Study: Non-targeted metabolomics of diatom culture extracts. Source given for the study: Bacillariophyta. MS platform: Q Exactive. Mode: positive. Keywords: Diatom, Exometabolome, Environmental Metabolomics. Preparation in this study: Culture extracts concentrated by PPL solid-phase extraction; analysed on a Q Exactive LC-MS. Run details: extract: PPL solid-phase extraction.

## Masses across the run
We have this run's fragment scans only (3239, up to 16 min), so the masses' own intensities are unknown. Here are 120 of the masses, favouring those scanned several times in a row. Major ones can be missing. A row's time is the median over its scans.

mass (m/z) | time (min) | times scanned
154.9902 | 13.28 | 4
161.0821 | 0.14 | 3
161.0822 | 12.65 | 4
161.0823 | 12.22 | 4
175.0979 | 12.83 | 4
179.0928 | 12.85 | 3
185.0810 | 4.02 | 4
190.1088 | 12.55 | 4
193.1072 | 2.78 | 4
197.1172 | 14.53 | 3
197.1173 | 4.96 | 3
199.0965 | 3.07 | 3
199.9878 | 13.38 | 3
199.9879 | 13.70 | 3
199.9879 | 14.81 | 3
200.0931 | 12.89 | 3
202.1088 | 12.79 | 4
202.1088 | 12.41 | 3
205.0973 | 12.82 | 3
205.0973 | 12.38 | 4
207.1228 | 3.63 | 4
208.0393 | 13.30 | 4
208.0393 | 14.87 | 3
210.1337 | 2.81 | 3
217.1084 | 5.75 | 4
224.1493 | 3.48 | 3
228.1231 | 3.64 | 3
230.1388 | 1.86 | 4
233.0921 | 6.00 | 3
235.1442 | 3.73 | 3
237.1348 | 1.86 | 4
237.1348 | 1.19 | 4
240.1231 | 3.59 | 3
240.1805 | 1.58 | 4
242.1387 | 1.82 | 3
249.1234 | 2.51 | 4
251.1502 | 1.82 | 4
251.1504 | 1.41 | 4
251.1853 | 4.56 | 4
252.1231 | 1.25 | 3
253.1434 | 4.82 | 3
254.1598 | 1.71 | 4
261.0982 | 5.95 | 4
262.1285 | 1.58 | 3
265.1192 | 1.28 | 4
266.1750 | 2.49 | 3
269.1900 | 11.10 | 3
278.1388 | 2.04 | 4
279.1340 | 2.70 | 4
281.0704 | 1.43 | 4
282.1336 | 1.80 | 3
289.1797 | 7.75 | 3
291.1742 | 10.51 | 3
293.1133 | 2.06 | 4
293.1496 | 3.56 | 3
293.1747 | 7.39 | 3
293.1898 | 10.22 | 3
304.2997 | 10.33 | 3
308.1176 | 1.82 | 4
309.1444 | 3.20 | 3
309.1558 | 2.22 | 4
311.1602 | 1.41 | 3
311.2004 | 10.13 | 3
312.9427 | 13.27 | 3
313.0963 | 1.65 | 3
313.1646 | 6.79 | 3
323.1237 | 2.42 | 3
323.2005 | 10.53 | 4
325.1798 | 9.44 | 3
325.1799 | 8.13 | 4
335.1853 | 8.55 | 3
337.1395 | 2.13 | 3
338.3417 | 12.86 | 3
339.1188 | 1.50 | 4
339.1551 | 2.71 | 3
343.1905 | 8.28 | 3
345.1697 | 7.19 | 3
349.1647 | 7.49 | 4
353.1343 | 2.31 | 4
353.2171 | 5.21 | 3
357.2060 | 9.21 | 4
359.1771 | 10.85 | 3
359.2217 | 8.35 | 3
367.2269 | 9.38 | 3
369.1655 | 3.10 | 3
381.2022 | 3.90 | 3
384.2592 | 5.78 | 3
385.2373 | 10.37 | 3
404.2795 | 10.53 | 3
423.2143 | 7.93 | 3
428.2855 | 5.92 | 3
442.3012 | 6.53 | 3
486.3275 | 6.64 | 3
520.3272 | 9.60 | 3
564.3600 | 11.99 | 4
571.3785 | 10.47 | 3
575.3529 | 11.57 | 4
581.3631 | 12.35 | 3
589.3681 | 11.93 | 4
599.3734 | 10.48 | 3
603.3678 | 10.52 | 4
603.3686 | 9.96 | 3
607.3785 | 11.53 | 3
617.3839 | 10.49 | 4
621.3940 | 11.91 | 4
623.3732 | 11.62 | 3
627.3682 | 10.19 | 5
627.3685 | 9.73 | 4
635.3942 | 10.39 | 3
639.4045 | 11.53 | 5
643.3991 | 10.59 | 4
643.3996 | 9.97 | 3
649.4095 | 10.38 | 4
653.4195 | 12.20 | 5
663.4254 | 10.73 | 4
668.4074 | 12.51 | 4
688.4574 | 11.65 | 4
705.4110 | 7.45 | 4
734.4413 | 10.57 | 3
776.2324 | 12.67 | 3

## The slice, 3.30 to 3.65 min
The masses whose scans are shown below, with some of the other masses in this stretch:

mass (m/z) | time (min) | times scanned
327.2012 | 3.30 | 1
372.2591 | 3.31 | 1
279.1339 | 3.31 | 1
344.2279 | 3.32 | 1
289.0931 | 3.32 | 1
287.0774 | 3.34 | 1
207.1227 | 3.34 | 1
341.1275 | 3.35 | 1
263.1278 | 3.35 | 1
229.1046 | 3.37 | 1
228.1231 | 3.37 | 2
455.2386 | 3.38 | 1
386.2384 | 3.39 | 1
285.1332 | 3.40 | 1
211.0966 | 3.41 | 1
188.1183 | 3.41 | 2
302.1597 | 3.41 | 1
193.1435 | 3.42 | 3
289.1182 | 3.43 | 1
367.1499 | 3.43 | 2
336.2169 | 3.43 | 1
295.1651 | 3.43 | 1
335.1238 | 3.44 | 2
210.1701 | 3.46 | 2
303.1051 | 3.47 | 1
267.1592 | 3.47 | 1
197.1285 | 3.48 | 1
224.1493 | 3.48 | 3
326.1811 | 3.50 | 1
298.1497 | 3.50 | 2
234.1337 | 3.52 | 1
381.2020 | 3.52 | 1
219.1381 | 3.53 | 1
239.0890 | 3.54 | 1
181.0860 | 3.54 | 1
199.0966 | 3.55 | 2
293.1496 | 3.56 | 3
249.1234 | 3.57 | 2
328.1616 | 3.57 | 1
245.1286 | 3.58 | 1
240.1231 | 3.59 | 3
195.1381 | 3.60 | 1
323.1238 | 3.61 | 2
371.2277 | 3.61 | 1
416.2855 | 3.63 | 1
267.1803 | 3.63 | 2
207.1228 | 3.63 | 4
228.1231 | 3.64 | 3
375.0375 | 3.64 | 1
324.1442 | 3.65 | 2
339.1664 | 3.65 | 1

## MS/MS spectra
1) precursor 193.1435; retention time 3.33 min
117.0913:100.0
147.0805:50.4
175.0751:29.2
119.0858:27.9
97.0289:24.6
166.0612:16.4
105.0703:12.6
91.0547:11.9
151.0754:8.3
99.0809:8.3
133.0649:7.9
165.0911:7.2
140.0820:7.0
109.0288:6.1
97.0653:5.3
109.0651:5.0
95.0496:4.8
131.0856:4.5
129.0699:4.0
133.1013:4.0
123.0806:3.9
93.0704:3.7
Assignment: Ion C9H21O4+, likely [M+H]+ of C9H20O4; structure open.

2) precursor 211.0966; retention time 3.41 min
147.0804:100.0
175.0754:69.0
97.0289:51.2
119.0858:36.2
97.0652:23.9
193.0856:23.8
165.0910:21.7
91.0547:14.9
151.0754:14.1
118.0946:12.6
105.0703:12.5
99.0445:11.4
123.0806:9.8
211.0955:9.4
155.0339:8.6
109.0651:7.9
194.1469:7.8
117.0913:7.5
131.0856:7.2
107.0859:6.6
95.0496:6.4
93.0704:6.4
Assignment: Ion C11H15O4+, likely [M+H]+ of C11H14O4; structure open. Estimated probability 0.93.
Fragment ions: m/z 91.0547 C7H7+; m/z 93.0704 C7H9+; m/z 95.0496 C6H7O+; m/z 97.0289 C5H5O2+; m/z 97.0652 C6H9O+; m/z 99.0445 C5H7O2+; m/z 105.0703 C8H9+; m/z 107.0859 C8H11+; m/z 109.0651 C7H9O+; m/z 119.0858 C9H11+ (C2H4O4 lost); m/z 131.0856 C10H11+ (CH4O4 lost); m/z 147.0804 C10H11O+ (CH2O2 + H2O lost); m/z 151.0754 C9H11O2+ (C2H4O2 lost); m/z 155.0339 C7H7O4+ (C4H8 lost); m/z 165.0910 C10H13O2+ (CH2O2 lost); m/z 175.0754 C11H11O2+ (2 H2O lost); m/z 193.0856 C11H13O3+ (H2O lost); m/z 211.0955 precursor

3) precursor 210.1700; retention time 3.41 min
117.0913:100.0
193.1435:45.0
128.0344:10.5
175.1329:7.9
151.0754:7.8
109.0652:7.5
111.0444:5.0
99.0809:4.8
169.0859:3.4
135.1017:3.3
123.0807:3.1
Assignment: Appears at about the same time as scan 1, and the two masses fit one molecule, C9H20O4, as [M+H]+ there and [M+NH4]+ here. So this ion is probably C9H24NO4+.
Possible structures for C9H20O4 [M+NH4]+ (probability): 1-[2-(2-hydroxypropoxy)propoxy]propan-2-ol, CC(O)COCC(C)OCC(C)O, p=0.12; 3-[3-(3-hydroxypropoxy)propoxy]propan-1-ol, OCCCOCCCOCCCO, p=0.08; none of these, p=0.80
Fragment ions: m/z 99.0809 C6H11O+; m/z 109.0652 C7H9O+; m/z 117.0913 C6H13O2+; m/z 175.1329 C9H19O3+ (H2O + NH3 lost); m/z 193.1435 C9H21O4+ (NH3 lost)

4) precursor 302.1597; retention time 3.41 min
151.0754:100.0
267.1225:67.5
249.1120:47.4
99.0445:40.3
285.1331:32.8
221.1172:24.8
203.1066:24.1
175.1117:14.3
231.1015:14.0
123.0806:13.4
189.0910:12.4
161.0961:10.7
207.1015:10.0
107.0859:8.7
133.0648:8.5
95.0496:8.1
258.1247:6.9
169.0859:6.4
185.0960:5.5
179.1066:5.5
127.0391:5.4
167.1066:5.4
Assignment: Ion C14H24NO6+, likely [M+NH4]+ of C14H20O6; structure open. Estimated probability 0.95.
Fragment ions: m/z 95.0496 C6H7O+; m/z 99.0445 C5H7O2+; m/z 107.0859 C8H11+; m/z 127.0391 C6H7O3+; m/z 133.0648 C9H9O+; m/z 151.0754 C9H11O2+; m/z 161.0961 C11H13O+; m/z 167.1066 C10H15O2+; m/z 169.0859 C9H13O3+; m/z 175.1117 C12H15O+; m/z 179.1066 C11H15O2+; m/z 185.0960 C13H13O+; m/z 189.0910 C12H13O2+; m/z 203.1066 C13H15O2+; m/z 207.1015 C12H15O3+; m/z 221.1172 C13H17O3+; m/z 231.1015 C14H15O3+; m/z 249.1120 C14H17O4+ (2 H2O + NH3 lost); m/z 267.1225 C14H19O5+ (H2O + NH3 lost); m/z 285.1331 C14H21O6+ (NH3 lost)

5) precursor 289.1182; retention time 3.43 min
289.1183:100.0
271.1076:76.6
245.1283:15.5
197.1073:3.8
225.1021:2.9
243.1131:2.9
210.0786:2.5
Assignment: Composition C15H17N2O4+; not identified further. Estimated probability 1.00.
Fragment ions: m/z 197.1073 C13H13N2+ (C2H4O4 lost); m/z 245.1283 C14H17N2O2+ (CO2 lost); m/z 271.1076 C15H15N2O3+ (H2O lost); m/z 289.1183 precursor

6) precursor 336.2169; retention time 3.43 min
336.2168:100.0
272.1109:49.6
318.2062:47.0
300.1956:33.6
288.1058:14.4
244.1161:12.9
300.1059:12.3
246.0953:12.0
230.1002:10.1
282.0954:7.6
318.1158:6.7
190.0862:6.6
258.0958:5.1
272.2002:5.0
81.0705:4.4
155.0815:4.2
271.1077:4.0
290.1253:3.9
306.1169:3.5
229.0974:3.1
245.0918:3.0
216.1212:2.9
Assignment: Ion C19H30NO4+, likely [M+H]+ of C19H29NO4; structure open.

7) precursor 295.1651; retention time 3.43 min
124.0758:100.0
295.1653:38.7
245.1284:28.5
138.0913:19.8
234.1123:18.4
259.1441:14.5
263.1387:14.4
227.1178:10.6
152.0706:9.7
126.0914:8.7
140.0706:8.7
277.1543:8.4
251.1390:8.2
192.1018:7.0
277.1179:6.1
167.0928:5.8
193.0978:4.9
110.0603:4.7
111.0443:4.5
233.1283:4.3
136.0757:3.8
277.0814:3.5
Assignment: Best ion formula, uncertain: C15H23N2O4+. Estimated probability 0.72.
Fragment ions: m/z 110.0603 C6H8NO+; m/z 111.0443 C6H7O2+; m/z 124.0758 C7H10NO+; m/z 126.0914 C7H12NO+; m/z 138.0913 C8H12NO+; m/z 140.0706 C7H10NO2+; m/z 152.0706 C8H10NO2+; m/z 192.1018 C11H14NO2+; m/z 193.0978 C10H13N2O2+; m/z 227.1178 C14H15N2O+; m/z 233.1283 C13H17N2O2+ (C2H6O2 lost); m/z 234.1123 C13H16NO3+ (C2H7NO lost); m/z 245.1284 C14H17N2O2+; m/z 251.1390 C13H19N2O3+ (C2H4O lost); m/z 259.1441 C15H19N2O2+ (2 H2O lost); m/z 263.1387 C14H19N2O3+ (CH4O lost); m/z 277.1543 C15H21N2O3+ (H2O lost); m/z 295.1653 precursor

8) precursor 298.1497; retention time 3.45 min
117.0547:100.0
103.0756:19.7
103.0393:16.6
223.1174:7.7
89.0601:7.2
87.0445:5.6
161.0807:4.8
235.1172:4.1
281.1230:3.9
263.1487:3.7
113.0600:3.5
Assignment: [M+NH4]+ of C11H20O8; best candidate, uncertain: COC(=O)COCCOCCOCCOCC(=O)O. Estimated probability 0.57. Likely class: Carboxylic acids and derivatives.
Possible structures for C11H20O8 [M+NH4]+ (probability): COC(=O)COCCOCCOCCOCC(=O)O, p=0.57; none of these, p=0.43
Fragment ions: m/z 87.0445 C4H7O2+; m/z 89.0601 C4H9O2+; m/z 103.0393 C4H7O3+; m/z 103.0756 C5H11O2+; m/z 117.0547 C5H9O3+; m/z 161.0807 C7H13O4+; m/z 223.1174 C9H19O6+ (C2H5NO2 lost); m/z 235.1172 C10H19O6+ (CH5NO2 lost)

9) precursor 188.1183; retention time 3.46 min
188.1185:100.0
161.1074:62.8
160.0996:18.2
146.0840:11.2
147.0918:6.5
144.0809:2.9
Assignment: Composition C11H14N3+; not identified further. Estimated probability 1.00.
Fragment ions: m/z 144.0809 C10H10N+ (CH4N2 lost); m/z 146.0840 C9H10N2+•; m/z 147.0918 C9H11N2+ (C2H3N lost); m/z 160.0996 C10H12N2+•; m/z 161.1074 C10H13N2+ (HCN lost); m/z 188.1185 precursor

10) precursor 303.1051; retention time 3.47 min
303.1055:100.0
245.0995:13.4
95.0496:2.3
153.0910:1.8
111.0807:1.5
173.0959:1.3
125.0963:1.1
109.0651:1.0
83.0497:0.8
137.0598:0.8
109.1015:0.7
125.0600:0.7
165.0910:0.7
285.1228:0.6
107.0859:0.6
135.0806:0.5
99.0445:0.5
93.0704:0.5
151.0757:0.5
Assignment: Elutes with scan 8, and together they fit one molecule, C11H20O8, as [M+NH4]+ there and [M+Na]+ here. That would make the ion C11H20NaO8+.
Fragment ions: m/z 83.0497 C5H7O+; m/z 95.0496 C6H7O+; m/z 99.0445 C5H7O2+; m/z 107.0859 C8H11+; m/z 109.0651 C7H9O+; m/z 109.1015 C8H13+; m/z 111.0807 C7H11O+; m/z 125.0600 C7H9O2+; m/z 125.0963 C8H13O+; m/z 137.0598 C8H9O2+; m/z 153.0910 C9H13O2+; m/z 165.0910 C10H13O2+; m/z 245.0995 C9H18NaO6+ (C2H2O2 lost); m/z 303.1055 precursor

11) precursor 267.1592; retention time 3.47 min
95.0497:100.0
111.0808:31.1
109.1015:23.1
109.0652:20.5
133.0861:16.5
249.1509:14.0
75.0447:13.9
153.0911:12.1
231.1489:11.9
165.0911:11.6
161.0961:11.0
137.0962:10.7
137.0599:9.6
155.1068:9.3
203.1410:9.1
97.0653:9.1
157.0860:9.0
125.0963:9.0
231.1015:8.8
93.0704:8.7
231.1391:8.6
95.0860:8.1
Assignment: Ion C15H23O4+, likely [M+H]+ of C15H22O4; structure open. Estimated probability 0.90.
Fragment ions: m/z 75.0447 C3H7O2+; m/z 93.0704 C7H9+; m/z 95.0497 C6H7O+; m/z 95.0860 C7H11+; m/z 97.0653 C6H9O+; m/z 109.0652 C7H9O+; m/z 109.1015 C8H13+; m/z 111.0808 C7H11O+; m/z 125.0963 C8H13O+; m/z 137.0599 C8H9O2+; m/z 137.0962 C9H13O+; m/z 153.0911 C9H13O2+; m/z 155.1068 C9H15O2+; m/z 157.0860 C8H13O3+; m/z 161.0961 C11H13O+; m/z 165.0911 C10H13O2+

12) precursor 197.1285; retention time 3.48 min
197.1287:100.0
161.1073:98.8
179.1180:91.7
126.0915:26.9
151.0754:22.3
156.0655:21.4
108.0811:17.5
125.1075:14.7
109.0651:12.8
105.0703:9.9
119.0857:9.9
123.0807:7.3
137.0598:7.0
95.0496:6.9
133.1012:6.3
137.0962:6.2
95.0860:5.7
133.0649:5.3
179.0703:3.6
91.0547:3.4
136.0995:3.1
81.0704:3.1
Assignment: Composition C10H17N2O2+; not identified further. Estimated probability 1.00.
Fragment ions: m/z 95.0496 C6H7O+; m/z 95.0860 C7H11+; m/z 105.0703 C8H9+ (C2H8N2O2 lost); m/z 108.0811 C7H10N+ (C3H7NO2 lost); m/z 109.0651 C7H9O+ (C3H8N2O lost); m/z 119.0857 C9H11+ (CH6N2O2 lost); m/z 125.1075 C7H13N2+ (C3H4O2 lost); m/z 126.0915 C7H12NO+ (C3H5NO lost); m/z 133.0649 C9H9O+; m/z 137.0598 C8H9O2+ (C2H8N2 lost); m/z 137.0962 C9H13O+ (CH4N2O lost); m/z 151.0754 C9H11O2+ (CH6N2 lost); m/z 161.1073 C10H13N2+ (2 H2O lost); m/z 179.1180 C10H15N2O+ (H2O lost); m/z 197.1287 precursor

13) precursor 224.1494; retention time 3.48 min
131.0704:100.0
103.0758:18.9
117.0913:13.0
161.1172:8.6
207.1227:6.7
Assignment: Composition C9H22NO5+; not identified further. Estimated probability 1.00.
Fragment ions: m/z 103.0758 C5H11O2+; m/z 117.0913 C6H13O2+; m/z 131.0704 C6H11O3+; m/z 161.1172 C8H17O3+ (CH5NO2 lost); m/z 207.1227 C9H19O5+ (NH3 lost)

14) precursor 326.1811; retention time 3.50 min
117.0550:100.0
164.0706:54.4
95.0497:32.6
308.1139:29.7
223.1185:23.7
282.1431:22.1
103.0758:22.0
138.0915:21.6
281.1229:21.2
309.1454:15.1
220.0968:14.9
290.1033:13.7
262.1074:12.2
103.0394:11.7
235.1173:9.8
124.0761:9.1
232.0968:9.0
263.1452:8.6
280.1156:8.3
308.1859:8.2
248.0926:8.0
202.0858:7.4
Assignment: Losses from the precursor: C2H7N to 281.1229. Low-mass fragments fit 124.0761 C7H10NO+, 117.0550 C5H9O3+, 103.0758 C5H11O2+, 103.0394 C4H7O3+. No confident formula. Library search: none.

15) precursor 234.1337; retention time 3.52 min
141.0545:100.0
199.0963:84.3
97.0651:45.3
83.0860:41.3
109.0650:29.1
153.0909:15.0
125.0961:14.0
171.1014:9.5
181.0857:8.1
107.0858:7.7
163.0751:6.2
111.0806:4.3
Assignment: Ion C10H20NO5+, likely [M+NH4]+ of C10H16O5; structure open. Estimated probability 0.99.
Fragment ions: m/z 83.0860 C6H11+; m/z 97.0651 C6H9O+; m/z 107.0858 C8H11+; m/z 109.0650 C7H9O+; m/z 111.0806 C7H11O+; m/z 125.0961 C8H13O+; m/z 141.0545 C7H9O3+; m/z 153.0909 C9H13O2+; m/z 163.0751 C10H11O2+; m/z 171.1014 C9H15O3+ (CH5NO2 lost); m/z 181.0857 C10H13O3+ (2 H2O + NH3 lost); m/z 199.0963 C10H15O4+ (H2O + NH3 lost)

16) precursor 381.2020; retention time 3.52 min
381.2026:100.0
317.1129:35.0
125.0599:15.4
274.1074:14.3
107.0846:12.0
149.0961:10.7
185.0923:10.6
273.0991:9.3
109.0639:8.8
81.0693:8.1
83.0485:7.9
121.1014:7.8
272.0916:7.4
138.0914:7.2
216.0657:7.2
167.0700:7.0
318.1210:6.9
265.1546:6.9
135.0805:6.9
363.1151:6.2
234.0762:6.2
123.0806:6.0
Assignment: Low-mass fragments fit 138.0914 C8H12NO+, 125.0599 C7H9O2+. No confident formula. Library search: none.

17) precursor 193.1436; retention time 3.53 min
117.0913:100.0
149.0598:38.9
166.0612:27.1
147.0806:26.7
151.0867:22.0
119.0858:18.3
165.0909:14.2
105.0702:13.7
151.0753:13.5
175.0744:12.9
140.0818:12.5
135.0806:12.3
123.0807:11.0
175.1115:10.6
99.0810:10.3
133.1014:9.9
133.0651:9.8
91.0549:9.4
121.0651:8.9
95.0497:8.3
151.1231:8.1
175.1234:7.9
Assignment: Ion C9H21O4+, likely [M+H]+ of C9H20O4; structure open.

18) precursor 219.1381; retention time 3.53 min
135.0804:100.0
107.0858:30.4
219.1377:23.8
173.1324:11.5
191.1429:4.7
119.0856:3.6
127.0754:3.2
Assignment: Composition C14H19O2+; not identified further. Estimated probability 1.00.
Fragment ions: m/z 107.0858 C8H11+; m/z 173.1324 C13H17+ (CH2O2 lost); m/z 191.1429 C13H19O+ (CO lost); m/z 219.1377 precursor

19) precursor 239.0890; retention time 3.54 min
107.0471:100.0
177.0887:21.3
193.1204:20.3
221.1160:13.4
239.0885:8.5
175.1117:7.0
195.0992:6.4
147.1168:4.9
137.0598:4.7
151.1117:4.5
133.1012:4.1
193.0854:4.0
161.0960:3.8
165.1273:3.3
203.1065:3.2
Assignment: Comes out with scan 15, and the two masses fit one molecule, C10H16O5, as [M+NH4]+ there and [M+Na]+ here. That would make the ion C10H16NaO5+.
Fragment ions: m/z 107.0471 C5H8NaO+; m/z 137.0598 C8H9O2+; m/z 177.0887 C9H14NaO2+ (CH2O3 lost); m/z 195.0992 C9H16NaO3+ (CO2 lost); m/z 239.0885 precursor

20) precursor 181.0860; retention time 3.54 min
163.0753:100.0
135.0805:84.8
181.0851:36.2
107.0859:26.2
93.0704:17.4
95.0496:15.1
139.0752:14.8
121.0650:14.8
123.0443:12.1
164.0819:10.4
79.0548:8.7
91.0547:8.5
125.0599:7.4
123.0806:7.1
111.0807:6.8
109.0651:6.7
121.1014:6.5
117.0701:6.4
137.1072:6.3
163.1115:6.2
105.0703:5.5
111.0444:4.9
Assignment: Elutes with scan 15, and the two masses fit one molecule, C10H16O5, as [M+NH4]+ there and [M+H-2H2O]+ here. The ion is then C10H13O3+.
Fragment ions: m/z 79.0548 C6H7+; m/z 91.0547 C7H7+ (C3H6O3 lost); m/z 93.0704 C7H9+ (C3H4O3 lost); m/z 95.0496 C6H7O+ (C4H6O2 lost); m/z 105.0703 C8H9+ (C2H4O3 lost); m/z 107.0859 C8H11+ (C2H2O3 lost); m/z 109.0651 C7H9O+ (C3H4O2 lost); m/z 111.0444 C6H7O2+ (C4H6O lost); m/z 111.0807 C7H11O+ (C3H2O2 lost); m/z 117.0701 C9H9+ (CH2O2 + H2O lost); m/z 121.0650 C8H9O+ (C2H4O2 lost); m/z 123.0443 C7H7O2+ (C3H6O lost); m/z 125.0599 C7H9O2+ (C3H4O lost); m/z 139.0752 C8H11O2+ (C2H2O lost); m/z 163.0753 C10H11O2+ (H2O lost); m/z 181.0851 precursor

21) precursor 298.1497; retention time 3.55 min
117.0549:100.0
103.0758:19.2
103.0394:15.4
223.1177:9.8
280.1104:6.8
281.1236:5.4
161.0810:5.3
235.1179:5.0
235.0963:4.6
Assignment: [M+NH4]+ of C11H20O8; best candidate, uncertain: COC(=O)COCCOCCOCCOCC(=O)O. Estimated probability 0.57. Likely class: Carboxylic acids and derivatives.
Possible structures for C11H20O8 [M+NH4]+ (probability): COC(=O)COCCOCCOCCOCC(=O)O, p=0.57; none of these, p=0.43
Fragment ions: m/z 103.0394 C4H7O3+; m/z 103.0758 C5H11O2+; m/z 117.0549 C5H9O3+; m/z 161.0810 C7H13O4+; m/z 223.1177 C9H19O6+ (C2H5NO2 lost); m/z 235.1179 C10H19O6+ (CH5NO2 lost); m/z 281.1236 C11H21O8+ (NH3 lost)

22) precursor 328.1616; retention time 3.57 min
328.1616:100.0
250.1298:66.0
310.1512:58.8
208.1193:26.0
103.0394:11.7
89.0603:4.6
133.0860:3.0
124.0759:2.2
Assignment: Best ion formula, uncertain: C13H22N5O5+. Estimated probability 0.51.
Fragment ions: m/z 89.0603 C4H9O2+; m/z 103.0394 C4H7O3+; m/z 208.1193 C9H14N5O+; m/z 250.1298 C11H16N5O2+ (C2H6O3 lost); m/z 310.1512 C13H20N5O4+ (H2O lost); m/z 328.1616 precursor

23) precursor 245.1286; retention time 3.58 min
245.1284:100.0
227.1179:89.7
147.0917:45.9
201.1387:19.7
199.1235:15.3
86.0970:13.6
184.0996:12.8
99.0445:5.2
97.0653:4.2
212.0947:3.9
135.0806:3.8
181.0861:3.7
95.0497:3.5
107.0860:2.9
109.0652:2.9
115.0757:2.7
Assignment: Composition C14H17N2O2+; not identified further. Estimated probability 0.97.
Fragment ions: m/z 86.0970 C5H12N+; m/z 97.0653 C6H9O+; m/z 99.0445 C5H7O2+; m/z 147.0917 C9H11N2+ (C5H6O2 lost); m/z 184.0996 C12H12N2+•; m/z 199.1235 C13H15N2+ (CH2O2 lost); m/z 201.1387 C13H17N2+ (CO2 lost); m/z 227.1179 C14H15N2O+ (H2O lost); m/z 245.1284 precursor

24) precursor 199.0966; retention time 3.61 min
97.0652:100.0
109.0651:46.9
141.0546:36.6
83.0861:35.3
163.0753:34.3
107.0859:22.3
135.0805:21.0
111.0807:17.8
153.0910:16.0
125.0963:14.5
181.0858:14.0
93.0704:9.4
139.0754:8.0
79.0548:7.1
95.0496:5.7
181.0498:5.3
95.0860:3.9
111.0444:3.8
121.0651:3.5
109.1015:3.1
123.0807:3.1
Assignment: Appears at about the same time as scan 15, and together they fit one molecule, C10H16O5, as [M+NH4]+ there and [M+H-H2O]+ here. The ion is then C10H15O4+.
Fragment ions: m/z 79.0548 C6H7+; m/z 83.0861 C6H11+; m/z 93.0704 C7H9+; m/z 95.0496 C6H7O+; m/z 97.0652 C6H9O+; m/z 107.0859 C8H11+ (C2H4O4 lost); m/z 109.0651 C7H9O+ (C3H6O3 lost); m/z 111.0807 C7H11O+ (C3H4O3 lost); m/z 125.0963 C8H13O+ (C2H2O3 lost); m/z 139.0754 C8H11O2+ (C2H4O2 lost); m/z 141.0546 C7H9O3+ (C3H6O lost); m/z 153.0910 C9H13O2+ (CH2O2 lost); m/z 163.0753 C10H11O2+ (2 H2O lost); m/z 181.0858 C10H13O3+ (H2O lost)

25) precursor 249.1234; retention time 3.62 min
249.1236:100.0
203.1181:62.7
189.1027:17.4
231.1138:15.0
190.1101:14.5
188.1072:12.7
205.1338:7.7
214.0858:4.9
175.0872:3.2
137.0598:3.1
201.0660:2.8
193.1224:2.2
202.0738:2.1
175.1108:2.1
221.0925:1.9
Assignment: Composition C13H17N2O3+; not identified further. Estimated probability 0.99.
Fragment ions: m/z 137.0598 C8H9O2+; m/z 175.0872 C10H11N2O+ (C3H6O2 lost); m/z 188.1072 C12H14NO+ (CH3NO2 lost); m/z 189.1027 C11H13N2O+ (C2H4O2 lost); m/z 190.1101 C11H14N2O+•; m/z 201.0660 C11H9N2O2+; m/z 203.1181 C12H15N2O+ (CH2O2 lost); m/z 205.1338 C12H17N2O+ (CO2 lost); m/z 214.0858 C13H12NO2+ (H2O + NH3 lost); m/z 231.1138 C13H15N2O2+ (H2O lost); m/z 249.1236 precursor

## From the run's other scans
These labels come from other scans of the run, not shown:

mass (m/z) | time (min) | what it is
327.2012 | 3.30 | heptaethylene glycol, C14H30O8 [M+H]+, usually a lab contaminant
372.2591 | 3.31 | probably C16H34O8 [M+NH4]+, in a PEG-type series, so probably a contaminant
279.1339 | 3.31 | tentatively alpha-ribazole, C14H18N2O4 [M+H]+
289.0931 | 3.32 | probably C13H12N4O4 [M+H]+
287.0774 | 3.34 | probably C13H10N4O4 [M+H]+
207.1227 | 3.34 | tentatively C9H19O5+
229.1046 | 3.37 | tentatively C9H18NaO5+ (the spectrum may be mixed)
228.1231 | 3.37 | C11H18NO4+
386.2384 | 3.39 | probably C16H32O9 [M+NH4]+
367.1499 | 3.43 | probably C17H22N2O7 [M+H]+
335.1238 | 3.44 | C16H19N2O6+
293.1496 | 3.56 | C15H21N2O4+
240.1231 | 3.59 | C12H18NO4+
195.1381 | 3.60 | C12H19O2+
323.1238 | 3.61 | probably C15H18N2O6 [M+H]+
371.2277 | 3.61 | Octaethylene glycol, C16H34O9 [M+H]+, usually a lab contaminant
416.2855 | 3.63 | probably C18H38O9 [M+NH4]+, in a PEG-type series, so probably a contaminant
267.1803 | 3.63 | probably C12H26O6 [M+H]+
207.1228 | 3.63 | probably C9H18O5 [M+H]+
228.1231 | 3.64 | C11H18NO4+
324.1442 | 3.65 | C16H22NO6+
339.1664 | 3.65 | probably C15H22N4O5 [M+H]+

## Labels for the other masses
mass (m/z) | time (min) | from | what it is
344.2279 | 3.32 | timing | probably [M+NH4]+ of the molecule that gives 327.2012 (heptaethylene glycol), usually a lab contaminant
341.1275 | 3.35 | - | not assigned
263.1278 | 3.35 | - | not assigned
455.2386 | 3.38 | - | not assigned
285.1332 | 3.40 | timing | probably [M+H]+ of the molecule that gives 302.1597 (C14H20O6)
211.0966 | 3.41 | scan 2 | probably C11H14O4 [M+H]+
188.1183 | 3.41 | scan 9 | C11H14N3+
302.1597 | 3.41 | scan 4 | probably C14H20O6 [M+NH4]+
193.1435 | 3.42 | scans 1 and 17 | probably C9H20O4 [M+H]+
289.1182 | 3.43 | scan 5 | C15H17N2O4+
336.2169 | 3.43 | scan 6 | probably C19H29NO4 [M+H]+
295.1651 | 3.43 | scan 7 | tentatively C15H23N2O4+
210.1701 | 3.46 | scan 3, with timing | probably [M+NH4]+ of the molecule that gives 193.1435 (C9H20O4)
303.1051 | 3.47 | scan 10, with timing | probably [M+Na]+ of the molecule that gives 298.1497 (tentatively COC(=O)COCCOCCOCCOCC(=O)O), usually a lab contaminant
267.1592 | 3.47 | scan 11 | probably C15H22O4 [M+H]+
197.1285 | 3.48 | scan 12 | C10H17N2O2+
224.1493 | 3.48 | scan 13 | C9H22NO5+
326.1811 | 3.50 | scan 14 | not assigned
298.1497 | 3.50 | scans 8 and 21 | tentatively COC(=O)COCCOCCOCCOCC(=O)O, C11H20O8 [M+NH4]+, usually a lab contaminant
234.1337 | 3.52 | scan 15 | probably C10H16O5 [M+NH4]+
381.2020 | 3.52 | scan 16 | not assigned
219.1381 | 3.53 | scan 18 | C14H19O2+
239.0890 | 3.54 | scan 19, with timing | probably [M+Na]+ of the molecule that gives 234.1337 (C10H16O5)
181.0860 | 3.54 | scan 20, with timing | probably [M+H-H2O]+ of the molecule that gives 199.0966 (C10H14O4)
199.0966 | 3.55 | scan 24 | probably C10H14O4 [M+H]+
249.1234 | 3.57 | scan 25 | C13H17N2O3+
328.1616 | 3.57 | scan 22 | tentatively C13H22N5O5+
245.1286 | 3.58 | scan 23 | C14H17N2O2+
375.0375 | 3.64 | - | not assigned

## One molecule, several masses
- At 3.30 min, 2 masses probably come from one molecule, heptaethylene glycol (C14H30O8), usually a lab contaminant: 327.2012 [M+H]+ and 344.2279 [M+NH4]+.
- At 3.41 min, 2 masses probably come from one molecule, C14H20O6: 302.1597 [M+NH4]+ and 285.1332 [M+H]+.
- At 3.42 min, 2 masses probably come from one molecule, C9H20O4: 193.1435 [M+H]+ and 210.1701 [M+NH4]+.
- At 3.50 min, 2 masses probably come from one molecule, tentatively COC(=O)COCCOCCOCCOCC(=O)O (C11H20O8), usually a lab contaminant: 298.1497 [M+NH4]+ and 303.1051 [M+Na]+.
- At 3.52 min, 2 masses probably come from one molecule, C10H16O5: 234.1337 [M+NH4]+ and 239.0890 [M+Na]+.
- At 3.55 min, 2 masses probably come from one molecule, C10H14O4: 199.0966 [M+H]+ and 181.0860 [M+H-H2O]+.